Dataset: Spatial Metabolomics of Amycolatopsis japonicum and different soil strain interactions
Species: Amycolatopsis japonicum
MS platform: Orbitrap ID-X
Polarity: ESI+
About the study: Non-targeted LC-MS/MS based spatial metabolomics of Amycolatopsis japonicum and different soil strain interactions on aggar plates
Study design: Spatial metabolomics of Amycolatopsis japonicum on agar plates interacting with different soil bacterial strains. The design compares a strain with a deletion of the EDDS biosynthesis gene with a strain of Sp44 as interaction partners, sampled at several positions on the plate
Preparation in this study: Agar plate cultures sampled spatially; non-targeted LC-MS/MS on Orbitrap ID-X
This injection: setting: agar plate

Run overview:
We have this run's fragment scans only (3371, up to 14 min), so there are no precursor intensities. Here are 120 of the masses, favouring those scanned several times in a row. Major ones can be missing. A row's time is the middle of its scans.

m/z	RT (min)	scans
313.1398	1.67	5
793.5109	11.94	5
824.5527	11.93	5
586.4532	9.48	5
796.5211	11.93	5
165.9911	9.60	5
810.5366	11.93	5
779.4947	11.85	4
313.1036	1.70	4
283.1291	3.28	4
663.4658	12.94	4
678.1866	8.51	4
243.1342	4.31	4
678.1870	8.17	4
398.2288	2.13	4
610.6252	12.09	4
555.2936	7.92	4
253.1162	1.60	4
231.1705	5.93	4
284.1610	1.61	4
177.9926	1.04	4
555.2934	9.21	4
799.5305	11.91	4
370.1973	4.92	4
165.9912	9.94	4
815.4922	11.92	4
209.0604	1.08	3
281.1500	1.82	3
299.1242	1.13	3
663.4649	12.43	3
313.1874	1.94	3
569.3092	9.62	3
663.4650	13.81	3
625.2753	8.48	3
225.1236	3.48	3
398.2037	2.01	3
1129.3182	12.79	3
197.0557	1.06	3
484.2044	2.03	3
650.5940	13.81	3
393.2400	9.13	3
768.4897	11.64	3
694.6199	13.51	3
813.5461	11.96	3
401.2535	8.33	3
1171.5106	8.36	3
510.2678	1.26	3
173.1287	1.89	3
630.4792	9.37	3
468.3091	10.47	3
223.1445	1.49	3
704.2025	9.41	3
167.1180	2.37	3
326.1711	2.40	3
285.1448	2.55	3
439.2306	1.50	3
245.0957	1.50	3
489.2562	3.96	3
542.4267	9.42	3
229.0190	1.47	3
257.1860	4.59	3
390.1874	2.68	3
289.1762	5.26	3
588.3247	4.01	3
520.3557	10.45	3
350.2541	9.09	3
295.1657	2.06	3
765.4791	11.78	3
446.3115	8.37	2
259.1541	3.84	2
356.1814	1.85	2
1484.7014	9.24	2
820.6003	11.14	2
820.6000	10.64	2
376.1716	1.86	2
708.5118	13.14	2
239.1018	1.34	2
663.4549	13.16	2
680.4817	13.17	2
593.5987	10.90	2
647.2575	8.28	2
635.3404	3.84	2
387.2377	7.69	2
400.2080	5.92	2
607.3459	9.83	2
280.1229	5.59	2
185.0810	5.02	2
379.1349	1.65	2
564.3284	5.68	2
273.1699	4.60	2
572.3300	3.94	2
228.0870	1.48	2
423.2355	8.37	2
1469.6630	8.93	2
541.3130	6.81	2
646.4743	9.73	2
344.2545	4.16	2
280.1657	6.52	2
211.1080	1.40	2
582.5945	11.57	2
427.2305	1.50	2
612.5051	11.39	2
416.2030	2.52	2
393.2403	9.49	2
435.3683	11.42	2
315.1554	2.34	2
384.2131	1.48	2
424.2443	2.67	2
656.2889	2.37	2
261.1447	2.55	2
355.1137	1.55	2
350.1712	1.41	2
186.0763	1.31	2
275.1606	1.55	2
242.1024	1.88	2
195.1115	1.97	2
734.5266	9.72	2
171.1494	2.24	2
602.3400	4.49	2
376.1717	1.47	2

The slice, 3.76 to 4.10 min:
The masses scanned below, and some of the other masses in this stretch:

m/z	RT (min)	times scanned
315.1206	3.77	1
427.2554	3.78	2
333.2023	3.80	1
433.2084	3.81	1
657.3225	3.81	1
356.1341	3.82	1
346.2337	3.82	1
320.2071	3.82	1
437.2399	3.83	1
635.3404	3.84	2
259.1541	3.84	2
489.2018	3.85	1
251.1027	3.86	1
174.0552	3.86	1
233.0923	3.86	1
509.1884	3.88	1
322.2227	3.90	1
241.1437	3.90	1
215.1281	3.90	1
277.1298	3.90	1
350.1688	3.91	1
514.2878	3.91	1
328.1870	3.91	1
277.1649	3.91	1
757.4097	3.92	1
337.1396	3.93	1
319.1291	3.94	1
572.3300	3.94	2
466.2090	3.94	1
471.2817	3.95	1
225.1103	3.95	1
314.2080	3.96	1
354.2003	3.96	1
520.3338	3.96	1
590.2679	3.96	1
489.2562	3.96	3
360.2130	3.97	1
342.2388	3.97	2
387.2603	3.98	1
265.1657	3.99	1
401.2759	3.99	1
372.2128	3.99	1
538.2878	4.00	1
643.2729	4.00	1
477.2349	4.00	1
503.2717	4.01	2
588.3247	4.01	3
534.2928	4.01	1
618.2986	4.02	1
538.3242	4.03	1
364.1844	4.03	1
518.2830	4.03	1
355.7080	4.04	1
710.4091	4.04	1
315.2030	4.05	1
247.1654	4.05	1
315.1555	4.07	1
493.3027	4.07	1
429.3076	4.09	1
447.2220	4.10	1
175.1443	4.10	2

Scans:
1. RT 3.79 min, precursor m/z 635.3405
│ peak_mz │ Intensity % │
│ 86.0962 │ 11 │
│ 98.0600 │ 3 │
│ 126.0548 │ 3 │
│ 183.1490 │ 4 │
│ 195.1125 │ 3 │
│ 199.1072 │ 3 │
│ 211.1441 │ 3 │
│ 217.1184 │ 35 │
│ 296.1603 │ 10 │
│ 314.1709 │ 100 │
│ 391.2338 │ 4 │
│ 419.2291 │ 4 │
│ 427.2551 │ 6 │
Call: C30H47N6O9+; most likely C30H46N6O9 as [M+H]+. No structure assigned. Likely class: Polypeptides.
Fragment ions:
- 86.0962 C5H12N+
- 217.1184 C9H17N2O4+
- 296.1603 C14H22N3O4+
- 314.1709 C14H24N3O5+
- 419.2291 C21H31N4O5+
- 427.2551 C20H35N4O6+
Possible structures for C30H46N6O9 [M+H]+ (probability):
- CC(C)CC(NC(=O)C1CCCN1C(=O)C1CCC(=O)N1)C(=O)N1CCCC1C(=O)N1CCCC1C(=O)NC(C(=O)O)C(C)O (in silico) 0.13
- CCC(C)C(NC(=O)C1CCCN1C(=O)C1CCC(=O)N1)C(=O)N1CCCC1C(=O)N1CCCC1C(=O)NC(C(=O)O)C(C)O (in silico) 0.03
- none of these 0.84

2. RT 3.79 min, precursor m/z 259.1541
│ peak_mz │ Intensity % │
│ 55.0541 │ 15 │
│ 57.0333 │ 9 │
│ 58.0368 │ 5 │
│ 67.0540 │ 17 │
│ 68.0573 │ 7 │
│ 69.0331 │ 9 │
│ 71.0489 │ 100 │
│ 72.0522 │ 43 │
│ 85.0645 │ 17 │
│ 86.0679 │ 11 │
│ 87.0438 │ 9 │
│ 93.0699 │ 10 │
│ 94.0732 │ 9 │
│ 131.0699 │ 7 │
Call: C13H23O5+; most likely C13H22O5 as [M+H]+. No structure assigned.
Fragment ions:
- 55.0541 C4H7+
- 57.0333 C3H5O+
- 67.0540 C5H7+
- 69.0331 C4H5O+
- 71.0489 C4H7O+
- 85.0645 C5H9O+
- 87.0438 C4H7O2+
- 93.0699 C7H9+
- 131.0699 C6H11O3+

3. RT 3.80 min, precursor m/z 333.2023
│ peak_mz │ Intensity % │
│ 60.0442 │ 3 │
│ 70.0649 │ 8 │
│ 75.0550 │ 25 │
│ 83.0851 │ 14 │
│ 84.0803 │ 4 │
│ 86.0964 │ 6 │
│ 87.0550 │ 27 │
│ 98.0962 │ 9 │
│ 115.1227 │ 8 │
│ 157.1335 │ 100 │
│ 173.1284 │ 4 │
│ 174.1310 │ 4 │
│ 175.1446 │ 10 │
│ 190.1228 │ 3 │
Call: Level 4: C15H28N2O6 | [M+H]+.
Fragment ions:
- 70.0649 C4H8N+
- 75.0550 C2H7N2O+
- 83.0851 C6H11+
- 84.0803 C5H10N+
- 86.0964 C5H12N+
- 87.0550 C3H7N2O+
- 98.0962 C6H12N+
- 115.1227 C6H15N2+
- 157.1335 C8H17N2O+
- 173.1284 C8H17N2O2+
- 175.1446 C8H19N2O2+

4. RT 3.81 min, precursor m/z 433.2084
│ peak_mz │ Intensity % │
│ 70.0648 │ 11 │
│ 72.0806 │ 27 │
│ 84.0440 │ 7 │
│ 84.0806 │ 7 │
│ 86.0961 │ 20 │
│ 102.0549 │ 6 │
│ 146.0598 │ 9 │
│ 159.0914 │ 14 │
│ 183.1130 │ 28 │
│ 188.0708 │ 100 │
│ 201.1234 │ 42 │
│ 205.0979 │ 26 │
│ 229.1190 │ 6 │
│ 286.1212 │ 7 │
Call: C21H29N4O6+; most likely C21H28N4O6 as [M+H]+. No structure assigned.
Fragment ions:
- 70.0648 C4H8N+
- 72.0806 C4H10N+
- 84.0440 C4H6NO+
- 84.0806 C5H10N+
- 86.0961 C5H12N+
- 102.0549 C4H8NO2+
- 146.0598 C9H8NO+
- 159.0914 C10H11N2+
- 183.1130 C9H15N2O2+
- 188.0708 C11H10NO2+
- 201.1234 C9H17N2O3+
- 205.0979 C11H13N2O2+
- 229.1190 C10H17N2O4+
Possible structures for C21H28N4O6 [M+H]+ (probability):
- CC(C)C(NC(=O)C(N)CCC(=O)O)C(=O)NC(Cc1c[nH]c2ccccc12)C(=O)O 0.49
- none of these 0.51

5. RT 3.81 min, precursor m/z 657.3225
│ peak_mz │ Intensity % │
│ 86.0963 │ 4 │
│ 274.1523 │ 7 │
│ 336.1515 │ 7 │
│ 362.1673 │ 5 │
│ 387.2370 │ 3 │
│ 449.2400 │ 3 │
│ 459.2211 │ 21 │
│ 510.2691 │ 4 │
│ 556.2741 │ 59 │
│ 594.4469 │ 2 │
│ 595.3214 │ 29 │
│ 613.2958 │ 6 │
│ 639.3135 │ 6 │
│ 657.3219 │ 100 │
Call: Elutes with scan 1, and together they fit one molecule, C30H46N6O9, as [M+H]+ there and [M+Na]+ here. So this ion is probably C30H46N6NaO9+.
Fragment ions:
- 86.0963 C5H12N+
- 274.1523 C13H21N3NaO2+
- 595.3214 C29H44N6NaO6+ (loss of CH2O3)
- 657.3219 C30H46N6NaO9+ precursor
Possible structures for C30H46N6O9 [M+Na]+ (probability):
- CC(C)CC(NC(=O)C1CCCN1C(=O)C1CCC(=O)N1)C(=O)N1CCCC1C(=O)N1CCCC1C(=O)NC(C(=O)O)C(C)O (in silico) 0.13
- CCC(C)C(NC(=O)C1CCCN1C(=O)C1CCC(=O)N1)C(=O)N1CCCC1C(=O)N1CCCC1C(=O)NC(C(=O)O)C(C)O (in silico) 0.07
- none of these 0.80

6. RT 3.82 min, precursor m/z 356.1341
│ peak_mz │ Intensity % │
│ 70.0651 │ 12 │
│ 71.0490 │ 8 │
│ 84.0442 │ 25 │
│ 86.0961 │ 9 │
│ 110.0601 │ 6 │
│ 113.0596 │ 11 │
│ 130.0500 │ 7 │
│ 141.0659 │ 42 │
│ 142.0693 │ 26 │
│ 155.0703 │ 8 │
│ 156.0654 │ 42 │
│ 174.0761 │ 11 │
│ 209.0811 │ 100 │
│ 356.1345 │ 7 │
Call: C16H22NO8+; most likely C16H21NO8 as [M+H]+. No structure assigned.
Fragment ions:
- 70.0651 C4H8N+
- 71.0490 C4H7O+
- 84.0442 C4H6NO+
- 86.0961 C5H12N+
- 110.0601 C6H8NO+
- 113.0596 C6H9O2+
- 130.0500 C5H8NO3+
- 155.0703 C8H11O3+
- 156.0654 C7H10NO3+
- 174.0761 C7H12NO4+
- 209.0811 C11H13O4+
- 356.1345 C16H22NO8+ precursor

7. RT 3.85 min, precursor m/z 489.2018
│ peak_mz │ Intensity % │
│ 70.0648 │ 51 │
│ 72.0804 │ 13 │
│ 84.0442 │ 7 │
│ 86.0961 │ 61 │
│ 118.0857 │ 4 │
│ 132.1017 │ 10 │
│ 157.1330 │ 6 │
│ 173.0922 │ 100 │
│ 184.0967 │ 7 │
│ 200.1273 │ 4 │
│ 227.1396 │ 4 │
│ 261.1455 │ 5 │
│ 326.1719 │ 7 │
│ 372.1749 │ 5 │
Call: Low-mass fragments fit 173.0922 C7H13N2O3+, 132.1017 C6H14NO2+, 86.0961 C5H12N+, 84.0442 C4H6NO+, 72.0804 C4H10N+, 70.0648 C4H8N+. Often a marker: 86.0961 (leucine or isoleucine immonium), 70.0648 (proline immonium); isomers are possible. Tentative formulas, best first: C28H29N2O6+, score 0.42; C20H33N4O8S+, score 0.13.

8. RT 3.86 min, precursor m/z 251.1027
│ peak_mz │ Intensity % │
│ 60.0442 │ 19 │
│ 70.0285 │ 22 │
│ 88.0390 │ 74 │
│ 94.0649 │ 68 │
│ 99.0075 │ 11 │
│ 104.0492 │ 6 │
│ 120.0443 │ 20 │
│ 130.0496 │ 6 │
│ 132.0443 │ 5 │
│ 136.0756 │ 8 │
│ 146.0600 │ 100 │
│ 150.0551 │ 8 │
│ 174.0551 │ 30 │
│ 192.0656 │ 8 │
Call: [M+H]+ of C12H14N2O4; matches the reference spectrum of CC(=O)NC(CC(=O)c1ccccc1N)C(=O)O.
Fragment ions:
- 60.0442 C2H6NO+
- 70.0285 C3H4NO+
- 88.0390 C3H6NO2+
- 94.0649 C6H8N+ from *c1ccccc1N
- 99.0075 C4H3O3+
- 104.0492 C7H6N+
- 120.0443 C7H6NO+ from *C(=O)c1ccccc1N
- 130.0496 C5H8NO3+ from *CC(NC(C)=O)C(=O)O
- 132.0443 C8H6NO+
- 136.0756 C8H10NO+ from *CC(=O)c1ccccc1N
- 146.0600 C9H8NO+
- 150.0551 C8H8NO2+
- 174.0551 C10H8NO2+ (loss of C2H7NO2)
- 192.0656 C10H10NO3+ from *C(CC(=O)c1ccccc1N)C(=O)O

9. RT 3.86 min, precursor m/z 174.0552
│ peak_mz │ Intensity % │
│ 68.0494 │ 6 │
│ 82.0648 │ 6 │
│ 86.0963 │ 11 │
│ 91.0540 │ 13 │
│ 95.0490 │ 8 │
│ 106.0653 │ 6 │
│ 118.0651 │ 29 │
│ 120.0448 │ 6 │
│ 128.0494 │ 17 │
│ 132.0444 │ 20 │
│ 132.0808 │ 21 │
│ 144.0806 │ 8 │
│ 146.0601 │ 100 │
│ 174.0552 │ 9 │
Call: Composition C10H8NO2+; not identified further. Possibly formed in the source.
Fragment ions:
- 91.0540 C7H7+ (loss of C3HNO2)
- 118.0651 C8H8N+ (loss of C2O2)
- 120.0448 C7H6NO+ (loss of C3H2O)
- 128.0494 C9H6N+ (loss of CH2O2)
- 132.0444 C8H6NO+ (loss of C2H2O)
- 146.0601 C9H8NO+ (loss of CO)
- 174.0552 C10H8NO2+ precursor

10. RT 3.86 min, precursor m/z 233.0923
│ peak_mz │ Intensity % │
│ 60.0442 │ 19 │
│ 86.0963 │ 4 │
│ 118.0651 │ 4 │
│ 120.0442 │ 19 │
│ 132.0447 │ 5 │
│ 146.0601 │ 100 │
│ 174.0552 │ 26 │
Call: Elutes with scan 8, and the two masses fit one molecule, C12H14N2O4, as [M+H]+ there and [M+H-H2O]+ here. So this ion is probably C12H13N2O3+.
Fragment ions:
- 60.0442 C2H6NO+
- 118.0651 C8H8N+
- 120.0442 C7H6NO+
- 132.0447 C8H6NO+
- 146.0601 C9H8NO+ (loss of C3H5NO2)
- 174.0552 C10H8NO2+ (loss of C2H5NO)

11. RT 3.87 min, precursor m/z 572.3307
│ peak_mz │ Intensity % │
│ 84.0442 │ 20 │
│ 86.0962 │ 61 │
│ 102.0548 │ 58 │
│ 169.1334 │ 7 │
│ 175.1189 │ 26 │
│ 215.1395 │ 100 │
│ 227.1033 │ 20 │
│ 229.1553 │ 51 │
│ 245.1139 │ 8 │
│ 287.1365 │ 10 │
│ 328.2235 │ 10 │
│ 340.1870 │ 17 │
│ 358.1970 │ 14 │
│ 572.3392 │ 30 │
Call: C26H46N5O9+; most likely C26H45N5O9 as [M+H]+. No structure assigned.
Fragment ions:
- 84.0442 C4H6NO+
- 86.0962 C5H12N+
- 102.0548 C4H8NO2+
- 169.1334 C9H17N2O+
- 175.1189 C6H15N4O2+
- 215.1395 C10H19N2O3+
- 227.1033 C10H15N2O4+
- 229.1553 C11H21N2O3+
- 245.1139 C10H17N2O5+
- 328.2235 C16H30N3O4+
- 340.1870 C16H26N3O5+
- 358.1970 C16H28N3O6+

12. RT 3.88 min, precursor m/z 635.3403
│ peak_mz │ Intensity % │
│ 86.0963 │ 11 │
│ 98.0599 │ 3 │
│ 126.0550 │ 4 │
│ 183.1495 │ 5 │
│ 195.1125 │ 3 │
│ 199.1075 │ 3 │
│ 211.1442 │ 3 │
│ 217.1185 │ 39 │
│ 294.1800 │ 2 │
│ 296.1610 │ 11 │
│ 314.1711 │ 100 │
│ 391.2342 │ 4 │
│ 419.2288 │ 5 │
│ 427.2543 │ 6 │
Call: C30H47N6O9+; most likely C30H46N6O9 as [M+H]+. No structure assigned. Likely class: Polypeptides.
Fragment ions:
- 86.0963 C5H12N+
- 183.1495 C10H19N2O+
- 217.1185 C9H17N2O4+
- 296.1610 C14H22N3O4+
- 314.1711 C14H24N3O5+
- 427.2543 C20H35N4O6+
Possible structures for C30H46N6O9 [M+H]+ (probability):
- CC(C)CC(NC(=O)C1CCCN1C(=O)C1CCC(=O)N1)C(=O)N1CCCC1C(=O)N1CCCC1C(=O)NC(C(=O)O)C(C)O (in silico) 0.13
- CCC(C)C(NC(=O)C1CCCN1C(=O)C1CCC(=O)N1)C(=O)N1CCCC1C(=O)N1CCCC1C(=O)NC(C(=O)O)C(C)O (in silico) 0.03
- none of these 0.84

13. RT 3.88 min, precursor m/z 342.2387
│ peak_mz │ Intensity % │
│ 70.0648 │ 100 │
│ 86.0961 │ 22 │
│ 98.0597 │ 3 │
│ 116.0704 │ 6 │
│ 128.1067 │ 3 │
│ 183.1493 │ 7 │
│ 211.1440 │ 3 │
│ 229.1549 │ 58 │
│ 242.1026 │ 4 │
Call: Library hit: diprotin A; C17H31N3O4; [M+H]+; CCC(C)C(N)C(=O)N1CCCC1C(=O)NC(C(=O)O)C(C)CC. Stereochemistry is not determined. Class: Organic acids and derivatives / Carboxylic acids and derivatives.
Fragment ions:
- 70.0648 C4H8N+
- 86.0961 C5H12N+
- 98.0597 C5H8NO+
- 116.0704 C5H10NO2+
- 183.1493 C10H19N2O+
- 211.1440 C11H19N2O2+
- 229.1549 C11H21N2O3+

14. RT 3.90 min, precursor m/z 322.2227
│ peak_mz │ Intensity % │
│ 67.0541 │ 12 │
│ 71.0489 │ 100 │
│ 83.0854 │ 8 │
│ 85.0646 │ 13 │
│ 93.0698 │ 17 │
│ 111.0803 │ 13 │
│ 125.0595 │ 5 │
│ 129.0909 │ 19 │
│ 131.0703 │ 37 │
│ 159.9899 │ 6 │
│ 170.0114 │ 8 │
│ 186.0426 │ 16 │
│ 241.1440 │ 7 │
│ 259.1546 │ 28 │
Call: C15H32NO6+; most likely C15H28O6 as [M+NH4]+. No structure assigned.
Fragment ions:
- 67.0541 C5H7+
- 71.0489 C4H7O+
- 83.0854 C6H11+
- 85.0646 C5H9O+
- 93.0698 C7H9+
- 111.0803 C7H11O+
- 125.0595 C7H9O2+
- 129.0909 C7H13O2+
- 131.0703 C6H11O3+
- 241.1440 C13H21O4+
- 259.1546 C13H23O5+

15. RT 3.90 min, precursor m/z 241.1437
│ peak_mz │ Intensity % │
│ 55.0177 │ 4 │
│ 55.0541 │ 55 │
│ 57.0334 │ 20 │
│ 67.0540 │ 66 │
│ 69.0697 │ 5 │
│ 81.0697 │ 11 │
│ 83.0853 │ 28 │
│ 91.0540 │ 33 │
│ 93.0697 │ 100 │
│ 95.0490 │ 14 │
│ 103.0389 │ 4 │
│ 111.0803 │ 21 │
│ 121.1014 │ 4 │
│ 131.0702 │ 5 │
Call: Appears at about the same time as scan 2, and together they fit one molecule, C13H22O5, as [M+H]+ there and [M+H-H2O]+ here. That would make the ion C13H21O4+.
Fragment ions:
- 55.0177 C3H3O+
- 55.0541 C4H7+
- 57.0334 C3H5O+
- 67.0540 C5H7+
- 69.0697 C5H9+
- 81.0697 C6H9+
- 83.0853 C6H11+
- 91.0540 C7H7+
- 93.0697 C7H9+
- 95.0490 C6H7O+
- 103.0389 C4H7O3+
- 111.0803 C7H11O+
- 131.0702 C6H11O3+

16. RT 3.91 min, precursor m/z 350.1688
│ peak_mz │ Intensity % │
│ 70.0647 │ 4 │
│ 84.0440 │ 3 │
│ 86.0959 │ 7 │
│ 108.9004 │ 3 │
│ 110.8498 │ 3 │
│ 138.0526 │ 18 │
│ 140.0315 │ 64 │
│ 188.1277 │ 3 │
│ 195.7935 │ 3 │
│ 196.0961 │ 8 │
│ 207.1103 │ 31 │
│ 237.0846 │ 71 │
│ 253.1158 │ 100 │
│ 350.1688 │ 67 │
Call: C15H25N3NaO5+; most likely C15H25N3O5 as [M+Na]+. No structure assigned.
Fragment ions:
- 70.0647 C4H8N+
- 86.0959 C5H12N+
- 138.0526 C5H9NNaO2+
- 140.0315 C4H7NNaO3+
- 196.0961 C10H14NO3+
- 207.1103 C9H16N2NaO2+
- 237.0846 C9H14N2NaO4+
- 253.1158 C10H18N2NaO4+ (loss of C5H7NO)
- 350.1688 C15H25N3NaO5+ precursor

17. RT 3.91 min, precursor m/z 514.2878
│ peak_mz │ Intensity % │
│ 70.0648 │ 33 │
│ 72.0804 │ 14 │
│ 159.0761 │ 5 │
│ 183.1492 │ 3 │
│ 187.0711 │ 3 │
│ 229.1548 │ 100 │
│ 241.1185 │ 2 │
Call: Composition C23H40N5O8+; not identified further.
Fragment ions:
- 70.0648 C4H8N+
- 72.0804 C4H10N+
- 159.0761 C6H11N2O3+
- 229.1548 C11H21N2O3+

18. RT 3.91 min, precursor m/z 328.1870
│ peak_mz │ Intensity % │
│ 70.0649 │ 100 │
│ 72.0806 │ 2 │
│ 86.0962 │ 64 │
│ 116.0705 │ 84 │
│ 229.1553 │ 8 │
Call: Elutes with scan 16, and together they fit one molecule, C15H25N3O5, as [M+Na]+ there and [M+H]+ here. The ion is then C15H26N3O5+.
Fragment ions:
- 70.0649 C4H8N+
- 86.0962 C5H12N+
- 116.0705 C5H10NO2+
- 229.1553 C11H21N2O3+ (loss of C4H5NO2)

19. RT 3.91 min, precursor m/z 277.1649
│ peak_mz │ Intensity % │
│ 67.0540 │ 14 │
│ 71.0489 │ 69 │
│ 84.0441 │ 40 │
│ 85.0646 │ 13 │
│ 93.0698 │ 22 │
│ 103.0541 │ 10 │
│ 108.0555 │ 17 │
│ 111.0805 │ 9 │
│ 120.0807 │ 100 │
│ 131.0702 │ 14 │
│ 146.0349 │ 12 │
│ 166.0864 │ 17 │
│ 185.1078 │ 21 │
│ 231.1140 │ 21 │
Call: Low-mass fragments fit 166.0864 C9H12NO2+, 131.0702 C6H11O3+, 120.0807 C8H10N+, 111.0805 C7H11O+, 108.0555 C5H6N3+, 85.0646 C5H9O+, 84.0441 C4H6NO+, 71.0489 C4H7O+, 67.0540 C5H7+. Often a marker: 120.0807 (phenylalanine immonium), 84.0441 (glutamate or glutamine fragment); isomers are possible.

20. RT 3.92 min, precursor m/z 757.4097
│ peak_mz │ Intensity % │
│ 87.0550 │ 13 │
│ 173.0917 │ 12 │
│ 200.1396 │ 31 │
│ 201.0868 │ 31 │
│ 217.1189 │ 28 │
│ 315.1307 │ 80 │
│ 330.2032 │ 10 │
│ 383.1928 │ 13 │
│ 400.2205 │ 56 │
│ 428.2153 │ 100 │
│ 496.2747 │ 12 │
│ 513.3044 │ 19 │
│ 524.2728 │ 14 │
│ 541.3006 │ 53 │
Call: Low-mass fragments fit 173.0917 C7H13N2O3+, 87.0550 C3H7N2O+.

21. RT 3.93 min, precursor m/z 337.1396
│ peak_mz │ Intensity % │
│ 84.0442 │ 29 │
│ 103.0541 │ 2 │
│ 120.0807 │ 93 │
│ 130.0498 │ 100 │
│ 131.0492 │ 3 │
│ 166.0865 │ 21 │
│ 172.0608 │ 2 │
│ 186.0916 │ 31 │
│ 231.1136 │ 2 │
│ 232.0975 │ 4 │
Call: C16H21N2O6+; most likely C16H20N2O6 as [M+H]+. No structure assigned. Likely class: Carboxylic acids and derivatives.
Fragment ions:
- 84.0442 C4H6NO+
- 120.0807 C8H10N+
- 130.0498 C5H8NO3+
- 166.0865 C9H12NO2+
- 186.0916 C12H12NO+
Possible structures for C16H20N2O6 [M+H]+ (probability):
- CC(=O)NC(CCC(=O)NC(Cc1ccccc1)C(=O)O)C(=O)O (in silico) 0.19
- none of these 0.81

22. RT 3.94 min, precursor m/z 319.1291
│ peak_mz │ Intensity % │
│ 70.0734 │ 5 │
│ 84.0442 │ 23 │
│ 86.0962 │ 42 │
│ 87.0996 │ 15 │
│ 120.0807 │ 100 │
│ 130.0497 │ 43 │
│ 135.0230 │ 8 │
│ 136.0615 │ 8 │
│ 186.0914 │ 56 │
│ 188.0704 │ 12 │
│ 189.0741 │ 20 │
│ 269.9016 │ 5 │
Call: Composition C16H19N2O5+; not identified further. Likely class: Carboxylic acids and derivatives.
Fragment ions:
- 84.0442 C4H6NO+
- 86.0962 C5H12N+
- 120.0807 C8H10N+
- 130.0497 C5H8NO3+
- 186.0914 C12H12NO+
- 188.0704 C11H10NO2+
Possible structures (probability):
- CC(=O)NC(CCC(=O)NC(Cc1ccccc1)C(=O)O)C(=O)O as [M+H-H2O]+ (in silico) 0.13
- CC(=O)NC(Cc1ccccc1)C(=O)NC(CCC(=O)O)C(=O)O as [M+H-H2O]+ 0.07
- CC(=O)NC(Cc1ccccc1)C(=O)N1C(=O)CCC1C(=O)O as [M+H]+ (in silico) 0.04
- none of these 0.76

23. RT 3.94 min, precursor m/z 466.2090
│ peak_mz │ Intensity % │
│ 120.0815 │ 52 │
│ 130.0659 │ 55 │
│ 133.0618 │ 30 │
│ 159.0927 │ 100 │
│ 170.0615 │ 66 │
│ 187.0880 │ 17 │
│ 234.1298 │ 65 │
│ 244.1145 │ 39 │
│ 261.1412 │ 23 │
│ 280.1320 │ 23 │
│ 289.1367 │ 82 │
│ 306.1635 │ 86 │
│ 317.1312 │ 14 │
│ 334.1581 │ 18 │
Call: Unknown.

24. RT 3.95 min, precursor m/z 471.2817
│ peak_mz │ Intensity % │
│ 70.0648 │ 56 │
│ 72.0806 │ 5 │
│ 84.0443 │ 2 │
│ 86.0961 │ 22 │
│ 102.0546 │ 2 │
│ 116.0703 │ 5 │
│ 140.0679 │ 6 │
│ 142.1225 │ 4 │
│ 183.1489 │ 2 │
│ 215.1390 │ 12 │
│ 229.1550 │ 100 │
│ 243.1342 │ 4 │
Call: Composition C22H39N4O7+; not identified further.
Fragment ions:
- 70.0648 C4H8N+
- 72.0806 C4H10N+
- 86.0961 C5H12N+
- 116.0703 C5H10NO2+
- 215.1390 C10H19N2O3+
- 229.1550 C11H21N2O3+
- 243.1342 C11H19N2O4+

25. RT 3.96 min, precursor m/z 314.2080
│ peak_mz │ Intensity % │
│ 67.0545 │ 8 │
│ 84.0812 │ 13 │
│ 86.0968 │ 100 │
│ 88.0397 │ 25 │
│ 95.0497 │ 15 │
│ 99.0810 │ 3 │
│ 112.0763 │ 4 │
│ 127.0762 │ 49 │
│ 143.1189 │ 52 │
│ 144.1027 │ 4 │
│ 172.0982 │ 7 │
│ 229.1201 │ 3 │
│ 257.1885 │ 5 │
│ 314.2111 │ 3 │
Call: C15H28N3O4+; most likely C15H27N3O4 as [M+H]+. No structure assigned. Likely class: Carboxylic acids and derivatives.
Fragment ions:
- 67.0545 C5H7+
- 84.0812 C5H10N+
- 86.0968 C5H12N+
- 88.0397 C3H6NO2+
- 95.0497 C6H7O+
- 127.0762 C7H11O2+

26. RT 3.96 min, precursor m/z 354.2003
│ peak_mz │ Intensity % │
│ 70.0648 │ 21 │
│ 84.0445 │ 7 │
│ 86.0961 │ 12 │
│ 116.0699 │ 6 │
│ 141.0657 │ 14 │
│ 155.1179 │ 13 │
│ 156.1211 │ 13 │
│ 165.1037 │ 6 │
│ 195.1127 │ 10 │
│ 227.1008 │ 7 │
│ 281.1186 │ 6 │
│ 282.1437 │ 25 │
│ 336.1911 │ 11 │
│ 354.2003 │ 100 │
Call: C15H29N3NaO5+; most likely C15H29N3O5 as [M+Na]+. No structure assigned. Another ion of the same compound would help confirm this.
Fragment ions:
- 70.0648 C4H8N+
- 84.0445 C4H6NO+
- 86.0961 C5H12N+
- 116.0699 C5H10NO2+
- 141.0657 C6H9N2O2+
- 155.1179 C8H15N2O+
- 195.1127 C10H15N2O2+
- 227.1008 C8H16N2NaO4+
- 354.2003 C15H29N3NaO5+ precursor

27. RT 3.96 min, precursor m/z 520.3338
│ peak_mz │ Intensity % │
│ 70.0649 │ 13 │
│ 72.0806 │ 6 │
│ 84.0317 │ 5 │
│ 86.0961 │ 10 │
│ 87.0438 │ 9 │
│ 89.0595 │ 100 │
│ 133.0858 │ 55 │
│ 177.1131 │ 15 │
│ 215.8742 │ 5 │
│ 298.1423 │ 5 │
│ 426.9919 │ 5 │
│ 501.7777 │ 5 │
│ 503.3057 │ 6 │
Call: Composition C22H50NO12+; not identified further. Likely class: Organooxygen compounds.
Fragment ions:
- 87.0438 C4H7O2+
- 89.0595 C4H9O2+
- 133.0858 C6H13O3+
- 503.3057 C22H47O12+ (loss of NH3)

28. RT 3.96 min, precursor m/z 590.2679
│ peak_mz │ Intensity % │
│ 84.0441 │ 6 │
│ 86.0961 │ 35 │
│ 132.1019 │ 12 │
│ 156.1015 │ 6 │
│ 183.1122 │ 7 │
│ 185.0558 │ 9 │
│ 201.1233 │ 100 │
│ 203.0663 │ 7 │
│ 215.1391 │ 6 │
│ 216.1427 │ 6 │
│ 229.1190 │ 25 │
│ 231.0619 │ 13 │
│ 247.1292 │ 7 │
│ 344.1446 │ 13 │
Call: C24H40N5O12+; most likely C24H39N5O12 as [M+H]+. No structure assigned.
Fragment ions:
- 84.0441 C4H6NO+
- 86.0961 C5H12N+
- 132.1019 C6H14NO2+
- 156.1015 C8H14NO2+
- 183.1122 C9H15N2O2+
- 185.0558 C7H9N2O4+
- 201.1233 C9H17N2O3+
- 203.0663 C7H11N2O5+
- 215.1391 C10H19N2O3+
- 229.1190 C10H17N2O4+
- 231.0619 C8H11N2O6+
- 247.1292 C10H19N2O5+
- 344.1446 C14H22N3O7+

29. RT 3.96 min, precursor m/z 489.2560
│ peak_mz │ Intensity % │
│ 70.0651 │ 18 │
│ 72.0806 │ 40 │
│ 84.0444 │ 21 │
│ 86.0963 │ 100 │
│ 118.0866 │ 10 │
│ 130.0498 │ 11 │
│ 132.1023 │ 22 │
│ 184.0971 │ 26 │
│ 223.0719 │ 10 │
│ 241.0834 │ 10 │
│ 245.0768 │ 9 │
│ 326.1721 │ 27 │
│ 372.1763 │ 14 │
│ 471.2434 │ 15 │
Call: C21H37N4O9+; most likely C21H36N4O9 as [M+H]+. No structure assigned. Likely class: Carboxylic acids and derivatives.
Fragment ions:
- 70.0651 C4H8N+
- 72.0806 C4H10N+
- 84.0444 C4H6NO+
- 86.0963 C5H12N+
- 118.0866 C5H12NO2+
- 130.0498 C5H8NO3+
- 132.1023 C6H14NO2+
- 184.0971 C9H14NO3+
- 223.0719 C10H11N2O4+
- 245.0768 C9H13N2O6+
- 326.1721 C17H26O6+•
- 372.1763 C16H26N3O7+
- 471.2434 C21H35N4O8+ (loss of H2O)

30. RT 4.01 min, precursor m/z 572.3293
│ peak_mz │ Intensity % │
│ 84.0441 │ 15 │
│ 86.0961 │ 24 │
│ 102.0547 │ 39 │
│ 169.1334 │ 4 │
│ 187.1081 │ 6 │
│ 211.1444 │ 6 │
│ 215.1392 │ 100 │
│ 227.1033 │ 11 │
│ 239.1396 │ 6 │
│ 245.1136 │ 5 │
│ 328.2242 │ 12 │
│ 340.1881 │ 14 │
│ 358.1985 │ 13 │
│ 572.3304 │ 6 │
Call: C26H46N5O9+; most likely C26H45N5O9 as [M+H]+. No structure assigned.
Fragment ions:
- 84.0441 C4H6NO+
- 86.0961 C5H12N+
- 102.0547 C4H8NO2+
- 187.1081 C8H15N2O3+
- 211.1444 C11H19N2O2+
- 215.1392 C10H19N2O3+
- 227.1033 C10H15N2O4+
- 239.1396 C12H19N2O3+
- 245.1136 C10H17N2O5+
- 340.1881 C18H28O6+•
- 358.1985 C18H30O7+•
- 572.3304 C26H46N5O9+ precursor

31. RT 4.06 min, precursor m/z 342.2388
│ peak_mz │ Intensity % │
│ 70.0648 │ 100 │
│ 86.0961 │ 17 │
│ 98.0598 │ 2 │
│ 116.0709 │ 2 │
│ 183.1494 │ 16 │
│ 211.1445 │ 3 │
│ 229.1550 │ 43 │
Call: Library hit: diprotin A; C17H31N3O4; [M+H]+; CCC(C)C(N)C(=O)N1CCCC1C(=O)NC(C(=O)O)C(C)CC. Isomers are not excluded.
Fragment ions:
- 70.0648 C4H8N+
- 86.0961 C5H12N+
- 98.0598 C5H8NO+
- 116.0709 C5H10NO2+
- 183.1494 C10H19N2O+
- 211.1445 C11H19N2O2+
- 229.1550 C11H21N2O3+

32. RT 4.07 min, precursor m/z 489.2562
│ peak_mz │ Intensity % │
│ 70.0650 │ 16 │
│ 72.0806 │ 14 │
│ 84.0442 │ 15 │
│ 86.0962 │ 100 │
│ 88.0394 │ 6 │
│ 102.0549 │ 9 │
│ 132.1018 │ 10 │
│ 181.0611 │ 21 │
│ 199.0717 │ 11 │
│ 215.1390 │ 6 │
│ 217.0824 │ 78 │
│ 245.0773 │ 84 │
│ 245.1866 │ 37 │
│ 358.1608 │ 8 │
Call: C21H37N4O9+; most likely C21H36N4O9 as [M+H]+. No structure assigned. Likely class: Polypeptides.
Fragment ions:
- 70.0650 C4H8N+
- 72.0806 C4H10N+
- 84.0442 C4H6NO+
- 86.0962 C5H12N+
- 88.0394 C3H6NO2+
- 102.0549 C4H8NO2+
- 132.1018 C6H14NO2+
- 181.0611 C8H9N2O3+
- 199.0717 C8H11N2O4+
- 215.1390 C10H19N2O3+
- 217.0824 C8H13N2O5+
- 245.0773 C9H13N2O6+
- 245.1866 C12H25N2O3+
- 358.1608 C15H24N3O7+

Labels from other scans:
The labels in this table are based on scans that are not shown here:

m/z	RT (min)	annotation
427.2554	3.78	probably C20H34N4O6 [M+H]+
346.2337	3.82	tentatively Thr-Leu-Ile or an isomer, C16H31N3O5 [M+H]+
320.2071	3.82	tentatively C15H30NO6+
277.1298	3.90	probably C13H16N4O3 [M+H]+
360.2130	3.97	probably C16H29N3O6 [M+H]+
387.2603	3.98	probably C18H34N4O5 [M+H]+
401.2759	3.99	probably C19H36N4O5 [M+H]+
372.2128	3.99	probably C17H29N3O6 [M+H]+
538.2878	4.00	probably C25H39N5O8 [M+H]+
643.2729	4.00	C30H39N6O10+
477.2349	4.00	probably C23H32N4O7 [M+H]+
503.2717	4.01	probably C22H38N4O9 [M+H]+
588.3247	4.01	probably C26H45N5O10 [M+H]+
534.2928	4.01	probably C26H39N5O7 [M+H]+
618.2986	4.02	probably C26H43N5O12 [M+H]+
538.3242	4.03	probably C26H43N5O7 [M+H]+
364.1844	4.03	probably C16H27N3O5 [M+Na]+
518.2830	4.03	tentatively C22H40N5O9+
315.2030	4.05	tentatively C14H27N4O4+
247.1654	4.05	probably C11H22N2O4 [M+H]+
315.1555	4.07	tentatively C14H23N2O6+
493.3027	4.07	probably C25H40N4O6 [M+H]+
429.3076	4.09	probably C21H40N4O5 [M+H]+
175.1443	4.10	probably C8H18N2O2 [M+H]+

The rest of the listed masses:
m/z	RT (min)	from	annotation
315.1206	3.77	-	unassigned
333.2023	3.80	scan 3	probably C15H28N2O6 [M+H]+
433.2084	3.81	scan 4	probably C21H28N4O6 [M+H]+
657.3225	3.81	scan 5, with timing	probably [M+Na]+ of the molecule that gives 635.3404 (C30H46N6O9)
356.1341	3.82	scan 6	probably C16H21NO8 [M+H]+
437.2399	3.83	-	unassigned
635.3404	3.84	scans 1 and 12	probably C30H46N6O9 [M+H]+
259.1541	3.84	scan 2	probably C13H22O5 [M+H]+
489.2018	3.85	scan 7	unassigned
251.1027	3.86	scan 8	putatively CC(=O)NC(CC(=O)c1ccccc1N)C(=O)O, C12H14N2O4 [M+H]+
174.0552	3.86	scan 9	C10H8NO2+
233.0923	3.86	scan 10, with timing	probably [M+H-H2O]+ of the molecule that gives 251.1027 (putatively CC(=O)NC(CC(=O)c1ccccc1N)C(=O)O)
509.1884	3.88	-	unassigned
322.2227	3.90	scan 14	probably C15H28O6 [M+NH4]+
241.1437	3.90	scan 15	probably C13H20O4 [M+H]+
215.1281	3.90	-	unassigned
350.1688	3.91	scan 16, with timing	probably [M+Na]+ of the molecule that gives 328.1870 (C15H25N3O5)
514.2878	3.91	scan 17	C23H40N5O8+
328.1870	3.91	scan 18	probably C15H25N3O5 [M+H]+
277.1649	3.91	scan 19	unassigned
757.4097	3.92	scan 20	unassigned
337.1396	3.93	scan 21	probably C16H20N2O6 [M+H]+
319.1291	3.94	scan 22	C16H19N2O5+
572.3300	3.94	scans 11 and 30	probably C26H45N5O9 [M+H]+
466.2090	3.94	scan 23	unassigned
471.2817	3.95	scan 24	C22H39N4O7+
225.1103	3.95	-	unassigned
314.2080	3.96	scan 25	probably C15H27N3O4 [M+H]+
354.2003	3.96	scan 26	probably C15H29N3O5 [M+Na]+
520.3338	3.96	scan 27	C22H50NO12+
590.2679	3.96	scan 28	probably C24H39N5O12 [M+H]+
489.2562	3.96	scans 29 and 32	probably C21H36N4O9 [M+H]+
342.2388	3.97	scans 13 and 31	putatively diprotin A or an isomer, C17H31N3O4 [M+H]+
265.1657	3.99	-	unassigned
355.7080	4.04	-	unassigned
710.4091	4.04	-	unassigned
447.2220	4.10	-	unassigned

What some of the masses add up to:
- At 3.84 min, 2 masses probably come from one molecule, C30H46N6O9: 635.3404 [M+H]+ and 657.3225 [M+Na]+.
- At 3.86 min, 2 masses probably come from one molecule, putatively CC(=O)NC(CC(=O)c1ccccc1N)C(=O)O (C12H14N2O4): 251.1027 [M+H]+ and 233.0923 [M+H-H2O]+.
- At 3.91 min, 2 masses probably come from one molecule, C15H25N3O5: 328.1870 [M+H]+ and 350.1688 [M+Na]+.